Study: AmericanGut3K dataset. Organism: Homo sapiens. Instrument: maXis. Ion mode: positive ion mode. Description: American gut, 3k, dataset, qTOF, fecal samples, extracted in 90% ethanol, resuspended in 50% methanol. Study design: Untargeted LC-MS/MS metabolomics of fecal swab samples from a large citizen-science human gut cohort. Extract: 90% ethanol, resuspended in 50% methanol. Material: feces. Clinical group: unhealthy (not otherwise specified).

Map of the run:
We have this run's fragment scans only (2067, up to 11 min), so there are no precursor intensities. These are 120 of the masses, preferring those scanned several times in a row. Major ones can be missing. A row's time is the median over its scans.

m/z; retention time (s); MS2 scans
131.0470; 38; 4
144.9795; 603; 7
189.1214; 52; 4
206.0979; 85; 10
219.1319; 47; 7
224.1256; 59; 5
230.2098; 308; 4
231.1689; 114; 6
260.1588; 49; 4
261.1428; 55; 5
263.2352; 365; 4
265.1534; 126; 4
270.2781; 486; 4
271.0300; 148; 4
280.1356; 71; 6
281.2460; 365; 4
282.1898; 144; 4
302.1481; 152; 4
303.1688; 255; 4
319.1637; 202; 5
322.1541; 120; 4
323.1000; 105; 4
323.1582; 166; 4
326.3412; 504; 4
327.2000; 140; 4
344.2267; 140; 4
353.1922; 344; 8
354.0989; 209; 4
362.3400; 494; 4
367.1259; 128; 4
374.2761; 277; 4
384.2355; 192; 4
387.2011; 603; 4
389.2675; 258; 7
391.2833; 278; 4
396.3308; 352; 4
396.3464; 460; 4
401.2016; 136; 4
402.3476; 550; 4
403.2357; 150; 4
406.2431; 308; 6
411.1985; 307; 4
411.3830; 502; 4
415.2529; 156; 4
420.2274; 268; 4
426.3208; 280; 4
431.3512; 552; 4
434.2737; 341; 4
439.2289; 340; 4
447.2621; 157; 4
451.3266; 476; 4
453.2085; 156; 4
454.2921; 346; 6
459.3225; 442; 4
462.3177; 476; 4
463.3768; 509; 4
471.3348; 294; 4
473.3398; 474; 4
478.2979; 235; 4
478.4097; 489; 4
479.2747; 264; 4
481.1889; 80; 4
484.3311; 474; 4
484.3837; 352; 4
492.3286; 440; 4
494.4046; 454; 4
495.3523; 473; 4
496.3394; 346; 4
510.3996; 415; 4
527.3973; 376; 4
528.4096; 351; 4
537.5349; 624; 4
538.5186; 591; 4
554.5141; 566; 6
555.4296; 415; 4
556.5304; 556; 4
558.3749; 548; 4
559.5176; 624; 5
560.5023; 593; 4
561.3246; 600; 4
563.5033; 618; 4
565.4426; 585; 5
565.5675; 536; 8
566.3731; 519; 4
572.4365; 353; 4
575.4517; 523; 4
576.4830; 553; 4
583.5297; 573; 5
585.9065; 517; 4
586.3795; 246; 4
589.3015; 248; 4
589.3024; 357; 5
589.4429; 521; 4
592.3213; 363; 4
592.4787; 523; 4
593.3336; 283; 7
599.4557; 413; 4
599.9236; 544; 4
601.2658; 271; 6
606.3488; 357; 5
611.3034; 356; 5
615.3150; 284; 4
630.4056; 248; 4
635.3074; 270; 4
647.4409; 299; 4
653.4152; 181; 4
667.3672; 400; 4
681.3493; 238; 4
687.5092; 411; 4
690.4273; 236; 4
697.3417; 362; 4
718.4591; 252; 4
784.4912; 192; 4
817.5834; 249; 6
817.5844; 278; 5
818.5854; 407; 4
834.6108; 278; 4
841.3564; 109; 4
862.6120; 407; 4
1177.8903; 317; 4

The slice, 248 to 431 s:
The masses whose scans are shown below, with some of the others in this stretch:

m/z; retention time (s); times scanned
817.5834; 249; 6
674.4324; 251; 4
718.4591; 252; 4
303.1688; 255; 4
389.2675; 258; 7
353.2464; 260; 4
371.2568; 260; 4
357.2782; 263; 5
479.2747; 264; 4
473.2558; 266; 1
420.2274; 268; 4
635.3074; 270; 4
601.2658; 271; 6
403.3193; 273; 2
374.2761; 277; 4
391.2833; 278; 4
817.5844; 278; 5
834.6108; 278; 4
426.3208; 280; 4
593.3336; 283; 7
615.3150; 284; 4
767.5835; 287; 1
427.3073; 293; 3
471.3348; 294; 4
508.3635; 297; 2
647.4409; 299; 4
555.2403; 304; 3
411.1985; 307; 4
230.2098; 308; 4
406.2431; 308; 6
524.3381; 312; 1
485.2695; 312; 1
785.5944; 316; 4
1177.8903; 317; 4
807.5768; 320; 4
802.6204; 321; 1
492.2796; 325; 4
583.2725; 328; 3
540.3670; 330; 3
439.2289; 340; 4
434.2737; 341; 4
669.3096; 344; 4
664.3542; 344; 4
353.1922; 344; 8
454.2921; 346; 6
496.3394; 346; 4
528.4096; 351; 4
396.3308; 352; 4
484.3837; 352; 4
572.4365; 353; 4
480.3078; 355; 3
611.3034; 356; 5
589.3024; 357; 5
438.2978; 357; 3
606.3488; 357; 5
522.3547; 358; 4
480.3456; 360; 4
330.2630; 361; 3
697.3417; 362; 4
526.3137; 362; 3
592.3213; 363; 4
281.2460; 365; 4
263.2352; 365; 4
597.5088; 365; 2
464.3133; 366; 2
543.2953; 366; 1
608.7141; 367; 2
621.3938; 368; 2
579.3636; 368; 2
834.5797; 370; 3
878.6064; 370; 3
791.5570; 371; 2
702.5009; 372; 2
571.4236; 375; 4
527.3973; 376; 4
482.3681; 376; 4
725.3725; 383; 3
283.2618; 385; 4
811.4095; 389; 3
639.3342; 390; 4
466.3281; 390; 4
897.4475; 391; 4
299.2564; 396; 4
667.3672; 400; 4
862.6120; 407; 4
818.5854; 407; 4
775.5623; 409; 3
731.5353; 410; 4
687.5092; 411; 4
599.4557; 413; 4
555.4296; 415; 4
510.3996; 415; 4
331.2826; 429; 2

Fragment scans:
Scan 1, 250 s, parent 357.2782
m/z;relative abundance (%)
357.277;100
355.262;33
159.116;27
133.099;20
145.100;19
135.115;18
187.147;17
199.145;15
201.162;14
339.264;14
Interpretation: Tentative composition C24H37O2+.

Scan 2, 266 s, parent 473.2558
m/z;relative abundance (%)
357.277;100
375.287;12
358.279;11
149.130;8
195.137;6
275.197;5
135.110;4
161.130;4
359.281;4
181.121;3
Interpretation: Formula C24H40O7S, ion [M+H]+. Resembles Ursodeoxycholic acid 3-sulfate (C(=O)(O)CCC(C)C1CCC2C3C(O)CC4CC(OS(=O)(=O)O)CCC4(C)C3CCC12C) but not peak for peak; possibly an isomer. (Lipids and lipid-like molecules > Steroids and steroid derivatives).
Fragment ions:
m/z 149.130 C11H17+
m/z 161.130 C12H17+
m/z 181.121 C11H17O2+
m/z 195.137 C12H19O2+
m/z 275.197 C18H27O2+ (C6H14O5S lost)
m/z 357.277 C21H41O2S+ (C3O5 lost)

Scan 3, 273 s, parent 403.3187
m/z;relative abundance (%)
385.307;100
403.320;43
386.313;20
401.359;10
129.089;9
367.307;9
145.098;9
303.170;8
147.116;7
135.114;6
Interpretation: Ion formula C26H43O3+; adduct and structure open.
Fragment ions:
m/z 129.089 C7H13O2+
m/z 147.116 C11H15+
m/z 385.307 C26H41O2+ (H2O lost)
m/z 403.320 C26H43O3+ (precursor)

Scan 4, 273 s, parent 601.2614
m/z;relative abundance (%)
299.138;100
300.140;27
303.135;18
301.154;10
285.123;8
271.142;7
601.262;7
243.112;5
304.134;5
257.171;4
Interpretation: Ion formula C33H37N4O7+; adduct and structure open. Class: Tetrapyrroles and derivatives.
Fragment ions:
m/z 243.112 C14H15N2O2+
m/z 271.142 C16H19N2O2+
m/z 601.262 C33H37N4O7+ (precursor)

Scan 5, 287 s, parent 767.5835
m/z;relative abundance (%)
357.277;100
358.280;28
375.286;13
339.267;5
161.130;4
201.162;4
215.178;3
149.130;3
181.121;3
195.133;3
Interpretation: C48H79O7+; most likely C48H78O7 as [M+H]+. No structure assigned. Class: Steroids and steroid derivatives.
Fragment ions:
m/z 161.130 C12H17+
m/z 339.267 C24H35O+
m/z 357.277 C24H37O2+
m/z 375.286 C24H39O3+
Chance of each structure for C48H78O7 [M+H]+:
CC(CCC(=O)OC1CCC2(C)C(C1)CC(O)C1C2CCC2(C)C(C(C)CCC(=O)O)CCC12)C1CCC2C3C(O)CC4CC(O)CCC4(C)C3CCC12C: 0.12
CC(CCC(=O)OC1CCC2(C)C(CCC3C2CC(O)C2(C)C(C(C)CCC(=O)O)CCC32)C1)C1CCC2C3CCC4CC(O)CCC4(C)C3CC(O)C12C: 0.08
CC(CCC(=O)O)C1CCC2C3C(O)CC4CC(OC(=O)CCC(C)C5CCC6C7CCC8CC(O)CCC8(C)C7CC(O)C56C)CCC4(C)C3CCC12C: 0.03
CC(CCC(=O)OC1CCC2(C)C(C1)CC(O)C1C2CCC2(C)C(C(C)CCC(=O)O)CCC12)C1CCC2C3CC(O)C4CC(O)CCC4(C)C3CCC12C: 0.03
CC(CCC(=O)OC1CC2CC(O)CCC2(C)C2CCC3(C)C(C(C)CCC(=O)O)CCC3C12)C1CCC2C3C(O)CC4CC(O)CCC4(C)C3CCC12C: 0.03
not listed: 0.71

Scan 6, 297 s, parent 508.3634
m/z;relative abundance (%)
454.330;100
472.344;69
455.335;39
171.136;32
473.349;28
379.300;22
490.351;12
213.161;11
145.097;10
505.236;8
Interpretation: C29H50NO6+; most likely C29H49NO6 as [M+H]+. No structure assigned. Class: Steroids and steroid derivatives.
Fragment ions:
m/z 171.136 C10H19O2+
m/z 213.161 C16H21+
m/z 454.330 C29H44NO3+ (3 H2O lost)
m/z 490.351 C29H48NO5+ (H2O lost)

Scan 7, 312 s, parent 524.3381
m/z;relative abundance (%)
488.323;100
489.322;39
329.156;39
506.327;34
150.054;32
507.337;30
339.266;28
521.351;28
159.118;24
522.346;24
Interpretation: Tentative composition C29H50NO5S+. Class: Steroids and steroid derivatives.
Fragment ions:
m/z 150.054 C8H8NO2+
m/z 159.118 C9H19S+
m/z 506.327 C29H48NO4S+ (H2O lost)

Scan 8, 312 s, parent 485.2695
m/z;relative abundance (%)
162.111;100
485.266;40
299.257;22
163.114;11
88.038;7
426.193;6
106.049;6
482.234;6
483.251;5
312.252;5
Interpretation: Tentatively the lipid LPS 15:0 (C21H42NO9P, [M+H]+). What was isolated is the M+1 isotope of that ion.

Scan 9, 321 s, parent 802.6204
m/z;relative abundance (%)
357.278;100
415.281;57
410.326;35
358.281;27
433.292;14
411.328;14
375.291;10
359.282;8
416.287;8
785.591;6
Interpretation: Tentative composition C48H84NO8+. This ion alone may not settle the call.
Fragment ions:
m/z 357.278 C24H37O2+
m/z 410.326 C24H44NO4+
m/z 415.281 C26H39O4+
m/z 433.292 C26H41O5+
m/z 785.591 C48H81O8+ (NH3 lost)

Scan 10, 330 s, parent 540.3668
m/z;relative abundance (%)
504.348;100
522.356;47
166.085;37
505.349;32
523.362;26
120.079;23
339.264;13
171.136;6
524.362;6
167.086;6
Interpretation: [M+H]+ of C33H49NO5: Phe-DCA, CC(CCC(=O)NC(Cc1ccccc1)C(=O)O)C1CCC2C3CCC4CC(O)CCC4(C)C3CC(O)C12C, or an isomer much like it. Class: Steroids and steroid derivatives.
Fragment ions:
m/z 120.079 C8H10N+
m/z 166.085 C9H12NO2+
m/z 171.136 C10H19O2+
m/z 339.264 C24H35O+
m/z 504.348 C33H46NO3+ (2 H2O lost)
m/z 522.356 C33H48NO4+ (H2O lost)

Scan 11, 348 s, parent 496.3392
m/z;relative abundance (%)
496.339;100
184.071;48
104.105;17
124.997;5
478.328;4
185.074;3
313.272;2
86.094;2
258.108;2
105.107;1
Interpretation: Lipid LPC 16:0 (C24H50NO7P, [M+H]+), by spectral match. Branching and the place of the chain on the backbone are not determined. Class: lysophosphatidylcholine.
Fragment ions:
m/z 86.094 C5H12N+
m/z 104.105 C5H14NO+
m/z 124.997 C2H6O4P+
m/z 184.071 C5H15NO4P+
m/z 313.272 C19H37O3+ (C5H14NO4P lost)
m/z 478.328 C24H49NO6P+ (H2O lost)
m/z 496.339 C24H51NO7P+ (precursor)

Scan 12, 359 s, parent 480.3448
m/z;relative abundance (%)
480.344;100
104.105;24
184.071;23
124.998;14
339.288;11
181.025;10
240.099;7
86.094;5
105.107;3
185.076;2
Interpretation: C24H51NO6P+; most likely C24H50NO6P as [M+H]+. No structure assigned. Class: Glycerophospholipids.
Fragment ions:
m/z 104.105 C5H14NO+
m/z 124.998 C2H6O4P+
m/z 181.025 C5H10O5P+
m/z 184.071 C5H15NO4P+
m/z 339.288 C21H39O3+
m/z 480.344 C24H51NO6P+ (precursor)

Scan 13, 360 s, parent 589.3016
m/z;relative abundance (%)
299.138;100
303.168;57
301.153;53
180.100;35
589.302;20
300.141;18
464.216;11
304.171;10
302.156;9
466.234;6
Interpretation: Tentatively C=CC1=C(C)C(Cc2[nH]c(Cc3[nH]c(C=C4NC(=O)C(C)=C4CC)c(C)c3CCC(=O)O)c(CCC(=O)O)c2C)NC1=O or a related isomer (C33H40N4O6, [M+H]+). Class: Tetrapyrroles and derivatives.
Fragment ions:
m/z 180.100 C10H14NO2+
m/z 303.168 C17H23N2O3+
m/z 589.302 C33H41N4O6+ (precursor)

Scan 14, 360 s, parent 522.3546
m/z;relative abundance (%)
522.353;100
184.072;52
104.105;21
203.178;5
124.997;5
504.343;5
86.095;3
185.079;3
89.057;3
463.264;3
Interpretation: Level 3: C26H52NO7P | [M+H]+ | LPC 18:1 or isomer. The chain is known only by its carbons and double bonds. (lysophosphatidylcholine).
Fragment ions:
m/z 86.095 C5H12N+
m/z 104.105 C5H14NO+
m/z 124.997 C2H6O4P+
m/z 184.072 C5H15NO4P+
m/z 185.079 C9H13O4+
m/z 504.343 C26H51NO6P+ (H2O lost)
m/z 522.353 C26H53NO7P+ (precursor)

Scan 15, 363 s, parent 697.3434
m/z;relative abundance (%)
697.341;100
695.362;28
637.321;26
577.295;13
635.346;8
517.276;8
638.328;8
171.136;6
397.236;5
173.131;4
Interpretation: Tentative composition C33H54NaO14+. A better scan would help confirm this.
Fragment ions:
m/z 171.136 C10H19O2+
m/z 517.276 C27H42NaO8+ (C6H12O6 lost)
m/z 697.341 C33H54NaO14+ (precursor)

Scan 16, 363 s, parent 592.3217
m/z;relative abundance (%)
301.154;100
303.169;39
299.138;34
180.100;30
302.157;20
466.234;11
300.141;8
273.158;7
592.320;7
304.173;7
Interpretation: Formula candidates: C28H51NO10P+, score 0.19. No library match.

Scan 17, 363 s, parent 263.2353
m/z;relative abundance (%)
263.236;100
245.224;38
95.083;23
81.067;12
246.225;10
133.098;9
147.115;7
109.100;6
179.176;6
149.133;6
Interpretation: Ion formula C18H31O+; adduct and structure open. A better scan would help confirm this.

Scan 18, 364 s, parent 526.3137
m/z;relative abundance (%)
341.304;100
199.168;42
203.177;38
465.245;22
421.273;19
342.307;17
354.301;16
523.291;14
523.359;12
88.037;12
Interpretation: Tentatively the lipid LPS 18:0 (C24H48NO9P, [M+H]+).
Fragment ions:
m/z 88.037 C3H6NO2+
m/z 199.168 C12H23O2+
m/z 203.177 C15H23+
m/z 341.304 C21H41O3+ (C3H8NO6P lost)
m/z 354.301 C21H40NO3+ (C3H9O6P lost)

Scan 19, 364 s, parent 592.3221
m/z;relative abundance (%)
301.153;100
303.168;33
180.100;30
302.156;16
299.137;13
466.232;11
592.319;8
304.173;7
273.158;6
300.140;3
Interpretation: Formula candidates: C28H51NO10P+, score 0.19. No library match.

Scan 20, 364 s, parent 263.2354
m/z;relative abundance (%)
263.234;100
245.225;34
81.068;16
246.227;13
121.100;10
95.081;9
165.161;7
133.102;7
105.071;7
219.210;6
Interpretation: C18H31O+; most likely C18H32O2 as [M+H-H2O]+. No structure assigned. Class: Fatty Acyls.
Fragment ions:
m/z 81.068 C6H9+ (C12H22O lost)
m/z 105.071 C8H9+ (C10H22O lost)
m/z 121.100 C9H13+ (C9H18O lost)
m/z 133.102 C10H13+ (C8H18O lost)
m/z 165.161 C12H21+ (C6H10O lost)
m/z 219.210 C16H27+ (C2H4O lost)
m/z 245.225 C18H29+ (H2O lost)
m/z 263.234 C18H31O+ (precursor)

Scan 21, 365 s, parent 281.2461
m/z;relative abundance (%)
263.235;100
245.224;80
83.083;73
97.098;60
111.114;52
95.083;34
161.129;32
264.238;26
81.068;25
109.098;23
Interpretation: Comes out with scan 20, and the two masses fit one molecule, C18H32O2, as [M+H-H2O]+ there and [M+H]+ here. That would make the ion C18H33O2+.
Fragment ions:
m/z 81.068 C6H9+
m/z 83.083 C6H11+ (C12H22O2 lost)
m/z 245.224 C18H29+ (2 H2O lost)
m/z 263.235 C18H31O+ (H2O lost)

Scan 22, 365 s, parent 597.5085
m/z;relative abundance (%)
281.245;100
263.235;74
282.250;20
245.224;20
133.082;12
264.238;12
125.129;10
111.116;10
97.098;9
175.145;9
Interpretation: Ion formula C36H69O6+; adduct and structure open. Class: Fatty Acyls.
Fragment ions:
m/z 111.116 C8H15+
m/z 175.145 C13H19+
m/z 245.224 C18H29+
m/z 263.235 C18H31O+
m/z 281.245 C18H33O2+

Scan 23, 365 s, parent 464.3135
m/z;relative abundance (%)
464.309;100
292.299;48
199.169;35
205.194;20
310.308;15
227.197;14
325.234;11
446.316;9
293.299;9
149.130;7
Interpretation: C23H47NO6P+; most likely C23H46NO6P as [M+H]+. No structure assigned. Class: Glycerophospholipids. A better scan would help confirm this.
Fragment ions:
m/z 149.130 C11H17+
m/z 199.169 C12H23O2+
m/z 205.194 C15H25+
m/z 227.197 C14H27O2+
m/z 292.299 C20H38N+ (C3H9O6P lost)
m/z 310.308 C20H40NO+ (C3H7O5P lost)
m/z 464.309 C23H47NO6P+ (precursor)

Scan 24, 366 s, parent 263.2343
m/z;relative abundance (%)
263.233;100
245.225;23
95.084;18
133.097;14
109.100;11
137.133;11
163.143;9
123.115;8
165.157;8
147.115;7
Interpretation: Tentative composition C18H31O+.
Fragment ions:
m/z 95.084 C7H11+ (C11H20O lost)
m/z 109.100 C8H13+ (C10H18O lost)
m/z 123.115 C9H15+ (C9H16O lost)
m/z 137.133 C10H17+ (C8H14O lost)
m/z 147.115 C11H15+ (C7H16O lost)
m/z 245.225 C18H29+ (H2O lost)
m/z 263.233 C18H31O+ (precursor)

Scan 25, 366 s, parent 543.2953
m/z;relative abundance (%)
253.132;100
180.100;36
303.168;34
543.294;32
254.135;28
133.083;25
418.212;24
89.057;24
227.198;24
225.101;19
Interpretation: Small ions: 89.057 C4H9O2+. Often a marker: 89.057 (polyethylene glycol unit); isomers are possible. No formula scored well. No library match.

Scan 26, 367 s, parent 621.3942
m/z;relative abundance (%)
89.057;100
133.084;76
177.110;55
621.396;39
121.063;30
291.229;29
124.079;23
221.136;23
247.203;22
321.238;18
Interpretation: Small ions: 89.057 C4H9O2+. Often a marker: 89.057 (polyethylene glycol unit); isomers are possible. No formula scored well. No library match.

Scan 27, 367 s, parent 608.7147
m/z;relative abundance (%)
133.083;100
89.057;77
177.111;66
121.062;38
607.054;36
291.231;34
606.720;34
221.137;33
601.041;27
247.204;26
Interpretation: No formula scored well. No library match.

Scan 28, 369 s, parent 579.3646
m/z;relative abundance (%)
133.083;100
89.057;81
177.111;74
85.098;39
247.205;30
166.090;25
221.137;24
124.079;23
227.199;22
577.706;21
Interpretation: Small ions: 89.057 C4H9O2+. Often a marker: 89.057 (polyethylene glycol unit); isomers are possible. No formula scored well. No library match.

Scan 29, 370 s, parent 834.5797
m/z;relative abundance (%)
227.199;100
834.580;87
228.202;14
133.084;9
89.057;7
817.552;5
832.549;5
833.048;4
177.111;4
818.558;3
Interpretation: Likely CCCCCCCCCCCC(=O)OCCOCCOCCOCCOCCOCCOCCOCCOCCOCCOCCOCCOCCOCCO or a close isomer (C40H80O16, [M+NH4]+). Class: Fatty Acyls.
Fragment ions:
m/z 89.057 C4H9O2+
m/z 227.199 C14H27O2+
m/z 817.552 C40H81O16+ (NH3 lost)
m/z 834.580 C40H84NO16+ (precursor)

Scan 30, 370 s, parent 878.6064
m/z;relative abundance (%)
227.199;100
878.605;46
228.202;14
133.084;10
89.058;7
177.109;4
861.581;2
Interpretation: Likely CCCCCCCCCCCC(=O)OCCOCCOCCOCCOCCOCCOCCOCCOCCOCCOCCOCCOCCOCCOCCO or a close isomer (C42H84O17, [M+NH4]+). Class: Fatty Acyls.
Fragment ions:
m/z 89.058 C4H9O2+
m/z 177.109 C8H17O4+
m/z 227.199 C14H27O2+
m/z 878.605 C42H88NO17+ (precursor)

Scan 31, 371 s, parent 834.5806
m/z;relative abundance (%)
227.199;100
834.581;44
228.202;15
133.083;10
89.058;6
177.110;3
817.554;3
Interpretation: Likely CCCCCCCCCCCC(=O)OCCOCCOCCOCCOCCOCCOCCOCCOCCOCCOCCOCCOCCOCCO or a close isomer (C40H80O16, [M+NH4]+). Class: Fatty Acyls.
Fragment ions:
m/z 89.058 C4H9O2+
m/z 227.199 C14H27O2+
m/z 834.581 C40H84NO16+ (precursor)

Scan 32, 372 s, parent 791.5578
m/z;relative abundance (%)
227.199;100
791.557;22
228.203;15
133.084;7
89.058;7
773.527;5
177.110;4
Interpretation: Tentatively CCCCCCCCCCCC(=O)OCCOCCOCCOCCOCCOCCOCCOCCOCCOCCOCCOCCOCCO or a related isomer (C38H76O15, [M+NH4]+). What was isolated is the M+1 isotope of that ion.

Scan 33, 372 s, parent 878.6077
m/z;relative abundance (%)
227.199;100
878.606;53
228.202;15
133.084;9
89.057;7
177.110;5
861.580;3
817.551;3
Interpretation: Likely CCCCCCCCCCCC(=O)OCCOCCOCCOCCOCCOCCOCCOCCOCCOCCOCCOCCOCCOCCOCCO or a close isomer (C42H84O17, [M+NH4]+). Class: Fatty Acyls.
Fragment ions:
m/z 177.110 C8H17O4+
m/z 227.199 C14H27O2+
m/z 878.606 C42H88NO17+ (precursor)

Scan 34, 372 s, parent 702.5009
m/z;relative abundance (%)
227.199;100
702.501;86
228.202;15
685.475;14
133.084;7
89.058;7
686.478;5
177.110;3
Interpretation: Likely CCCCCCCCCCCC(=O)OCCOCCOCCOCCOCCOCCOCCOCCOCCOCCOCCO or a close isomer (C34H68O13, [M+NH4]+). Class: Fatty Acyls.
Fragment ions:
m/z 89.058 C4H9O2+
m/z 227.199 C14H27O2+
m/z 685.475 C34H69O13+ (NH3 lost)
m/z 702.501 C34H72NO13+ (precursor)

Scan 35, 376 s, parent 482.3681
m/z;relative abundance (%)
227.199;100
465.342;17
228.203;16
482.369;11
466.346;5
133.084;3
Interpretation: Likely CCCCCCCCCCCC(=O)OCCOCCOCCOCCOCCOCCO or a close isomer (C24H48O8, [M+NH4]+). Class: Fatty Acyls.
Fragment ions:
m/z 227.199 C14H27O2+
m/z 465.342 C24H49O8+ (NH3 lost)
m/z 482.369 C24H52NO8+ (precursor)

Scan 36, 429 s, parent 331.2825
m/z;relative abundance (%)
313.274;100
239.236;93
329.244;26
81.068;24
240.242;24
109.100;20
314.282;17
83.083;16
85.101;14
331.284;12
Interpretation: Tentative: MG 16:0 (C19H38O4, [M+H]+). Could also be Ceratodictyol. (monoacylglycerol).
Fragment ions:
m/z 81.068 C6H9+
m/z 83.083 C6H11+
m/z 85.101 C6H13+
m/z 109.100 C8H13+
m/z 239.236 C16H31O+ (C3H8O3 lost)
m/z 313.274 C19H37O3+ (H2O lost)
m/z 331.284 C19H39O4+ (precursor)

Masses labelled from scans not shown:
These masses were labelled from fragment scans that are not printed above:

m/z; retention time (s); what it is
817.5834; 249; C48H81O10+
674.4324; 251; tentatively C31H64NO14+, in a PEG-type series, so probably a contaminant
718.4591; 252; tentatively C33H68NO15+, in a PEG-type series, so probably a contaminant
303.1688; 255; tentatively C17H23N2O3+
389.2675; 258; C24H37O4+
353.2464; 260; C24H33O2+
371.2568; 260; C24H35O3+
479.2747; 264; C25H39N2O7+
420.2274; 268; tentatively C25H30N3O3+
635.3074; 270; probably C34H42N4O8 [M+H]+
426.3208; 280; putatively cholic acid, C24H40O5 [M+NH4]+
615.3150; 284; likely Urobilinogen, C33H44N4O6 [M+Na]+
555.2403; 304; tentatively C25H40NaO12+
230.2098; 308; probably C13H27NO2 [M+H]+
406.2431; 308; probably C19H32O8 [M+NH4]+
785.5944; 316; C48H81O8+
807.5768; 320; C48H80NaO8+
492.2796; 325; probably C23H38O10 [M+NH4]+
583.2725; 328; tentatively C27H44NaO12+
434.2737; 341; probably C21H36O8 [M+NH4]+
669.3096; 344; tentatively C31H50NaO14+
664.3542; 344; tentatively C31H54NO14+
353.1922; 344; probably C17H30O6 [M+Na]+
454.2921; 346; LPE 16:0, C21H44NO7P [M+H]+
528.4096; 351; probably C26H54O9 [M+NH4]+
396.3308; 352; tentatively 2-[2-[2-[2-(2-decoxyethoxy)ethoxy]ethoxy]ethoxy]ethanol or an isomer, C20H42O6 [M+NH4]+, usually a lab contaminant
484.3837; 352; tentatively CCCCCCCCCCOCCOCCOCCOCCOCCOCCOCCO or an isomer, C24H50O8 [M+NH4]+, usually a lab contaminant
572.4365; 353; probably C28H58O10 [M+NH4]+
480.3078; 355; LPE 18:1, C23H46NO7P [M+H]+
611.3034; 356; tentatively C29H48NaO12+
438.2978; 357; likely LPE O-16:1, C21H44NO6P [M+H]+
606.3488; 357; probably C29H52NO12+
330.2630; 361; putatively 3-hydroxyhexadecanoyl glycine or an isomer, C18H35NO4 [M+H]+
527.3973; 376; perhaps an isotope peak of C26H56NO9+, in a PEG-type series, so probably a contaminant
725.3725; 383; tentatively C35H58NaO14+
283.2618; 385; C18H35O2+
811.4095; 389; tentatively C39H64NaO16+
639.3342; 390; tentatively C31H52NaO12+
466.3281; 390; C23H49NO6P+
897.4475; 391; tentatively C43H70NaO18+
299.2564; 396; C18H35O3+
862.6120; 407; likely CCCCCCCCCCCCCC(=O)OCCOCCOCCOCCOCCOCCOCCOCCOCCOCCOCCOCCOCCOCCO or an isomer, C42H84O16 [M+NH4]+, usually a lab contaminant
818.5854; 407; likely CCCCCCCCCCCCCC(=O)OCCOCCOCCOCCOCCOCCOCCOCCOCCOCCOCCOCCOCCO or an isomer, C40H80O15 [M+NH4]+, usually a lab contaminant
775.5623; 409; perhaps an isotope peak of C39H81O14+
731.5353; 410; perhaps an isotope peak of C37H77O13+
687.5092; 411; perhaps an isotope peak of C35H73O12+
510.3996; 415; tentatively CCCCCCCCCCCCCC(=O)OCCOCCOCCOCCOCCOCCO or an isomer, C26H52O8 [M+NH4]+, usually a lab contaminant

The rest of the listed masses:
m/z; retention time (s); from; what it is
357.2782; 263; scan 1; tentatively C24H37O2+
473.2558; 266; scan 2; tentatively Ursodeoxycholic acid 3-sulfate or an isomer, C24H40O7S [M+H]+
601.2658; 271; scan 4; C33H37N4O7+
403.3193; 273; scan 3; C26H43O3+
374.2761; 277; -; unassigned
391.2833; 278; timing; probably [M+H-H2O]+ of the molecule that gives 426.3208 (putatively cholic acid)
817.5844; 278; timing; probably [2M+H]+ of the molecule that gives 426.3208 (putatively cholic acid)
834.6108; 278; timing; probably [2M+NH4]+ of the molecule that gives 426.3208 (putatively cholic acid)
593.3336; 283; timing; probably [M+H]+ of the molecule that gives 615.3150 (likely Urobilinogen)
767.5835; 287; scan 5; probably C48H78O7 [M+H]+
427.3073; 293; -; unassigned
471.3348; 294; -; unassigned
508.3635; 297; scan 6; probably C29H49NO6 [M+H]+
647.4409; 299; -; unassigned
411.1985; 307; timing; probably [M+Na]+ of the molecule that gives 406.2431 (C19H32O8)
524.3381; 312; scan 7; tentatively C29H50NO5S+
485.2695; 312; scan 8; perhaps an isotope peak of C21H43NO9P+
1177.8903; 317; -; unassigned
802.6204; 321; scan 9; tentatively C48H84NO8+
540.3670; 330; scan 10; Phe-DCA or an isomer, C33H49NO5 [M+H]+
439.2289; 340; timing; probably [M+Na]+ of the molecule that gives 434.2737 (C21H36O8)
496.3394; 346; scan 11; putatively LPC 16:0, C24H50NO7P [M+H]+
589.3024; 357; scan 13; tentatively C=CC1=C(C)C(Cc2[nH]c(Cc3[nH]c(C=C4NC(=O)C(C)=C4CC)c(C)c3CCC(=O)O)c(CCC(=O)O)c2C)NC1=O or an isomer, C33H40N4O6 [M+H]+
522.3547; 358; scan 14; tentatively LPC 18:1 or an isomer, C26H52NO7P [M+H]+
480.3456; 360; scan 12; probably C24H50NO6P [M+H]+
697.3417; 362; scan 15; tentatively C33H54NaO14+
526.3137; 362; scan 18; tentatively LPS 18:0, C24H48NO9P [M+H]+
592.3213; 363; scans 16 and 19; unassigned
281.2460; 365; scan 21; probably C18H32O2 [M+H]+
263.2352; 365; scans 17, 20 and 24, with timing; probably [M+H-H2O]+ of the molecule that gives 281.2460 (C18H32O2)
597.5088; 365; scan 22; C36H69O6+
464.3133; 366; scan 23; probably C23H46NO6P [M+H]+
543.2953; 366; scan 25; unassigned
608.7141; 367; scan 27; unassigned
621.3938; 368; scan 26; unassigned
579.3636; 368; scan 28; unassigned
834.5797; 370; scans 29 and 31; likely CCCCCCCCCCCC(=O)OCCOCCOCCOCCOCCOCCOCCOCCOCCOCCOCCOCCOCCOCCO or an isomer, C40H80O16 [M+NH4]+, usually a lab contaminant
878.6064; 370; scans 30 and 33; likely CCCCCCCCCCCC(=O)OCCOCCOCCOCCOCCOCCOCCOCCOCCOCCOCCOCCOCCOCCOCCO or an isomer, C42H84O17 [M+NH4]+, usually a lab contaminant
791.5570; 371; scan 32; perhaps an isotope peak of C38H80NO15+, in a PEG-type series, so probably a contaminant
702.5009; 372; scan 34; likely CCCCCCCCCCCC(=O)OCCOCCOCCOCCOCCOCCOCCOCCOCCOCCOCCO or an isomer, C34H68O13 [M+NH4]+, usually a lab contaminant
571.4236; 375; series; likely an ethoxylated polymer, one of a series with steps of C2H4O
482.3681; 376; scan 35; likely CCCCCCCCCCCC(=O)OCCOCCOCCOCCOCCOCCO or an isomer, C24H48O8 [M+NH4]+, usually a lab contaminant
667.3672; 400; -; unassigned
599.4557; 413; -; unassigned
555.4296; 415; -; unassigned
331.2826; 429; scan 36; tentatively MG 16:0 or an isomer, C19H38O4 [M+H]+

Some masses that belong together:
- At 280 s, 4 masses probably come from one molecule, putatively cholic acid (C24H40O5): 426.3208 [M+NH4]+, 391.2833 [M+H-H2O]+, 817.5844 [2M+H]+ and 834.6108 [2M+NH4]+.
- At 284 s, 2 masses probably come from one molecule, likely Urobilinogen (C33H44N4O6): 615.3150 [M+Na]+ and 593.3336 [M+H]+.
- At 308 s, 2 masses probably come from one molecule, C19H32O8: 406.2431 [M+NH4]+ and 411.1985 [M+Na]+.
- At 341 s, 2 masses probably come from one molecule, C21H36O8: 434.2737 [M+NH4]+ and 439.2289 [M+Na]+.
- At 365 s, 2 masses probably come from one molecule, C18H32O2: 281.2460 [M+H]+ and 263.2352 [M+H-H2O]+.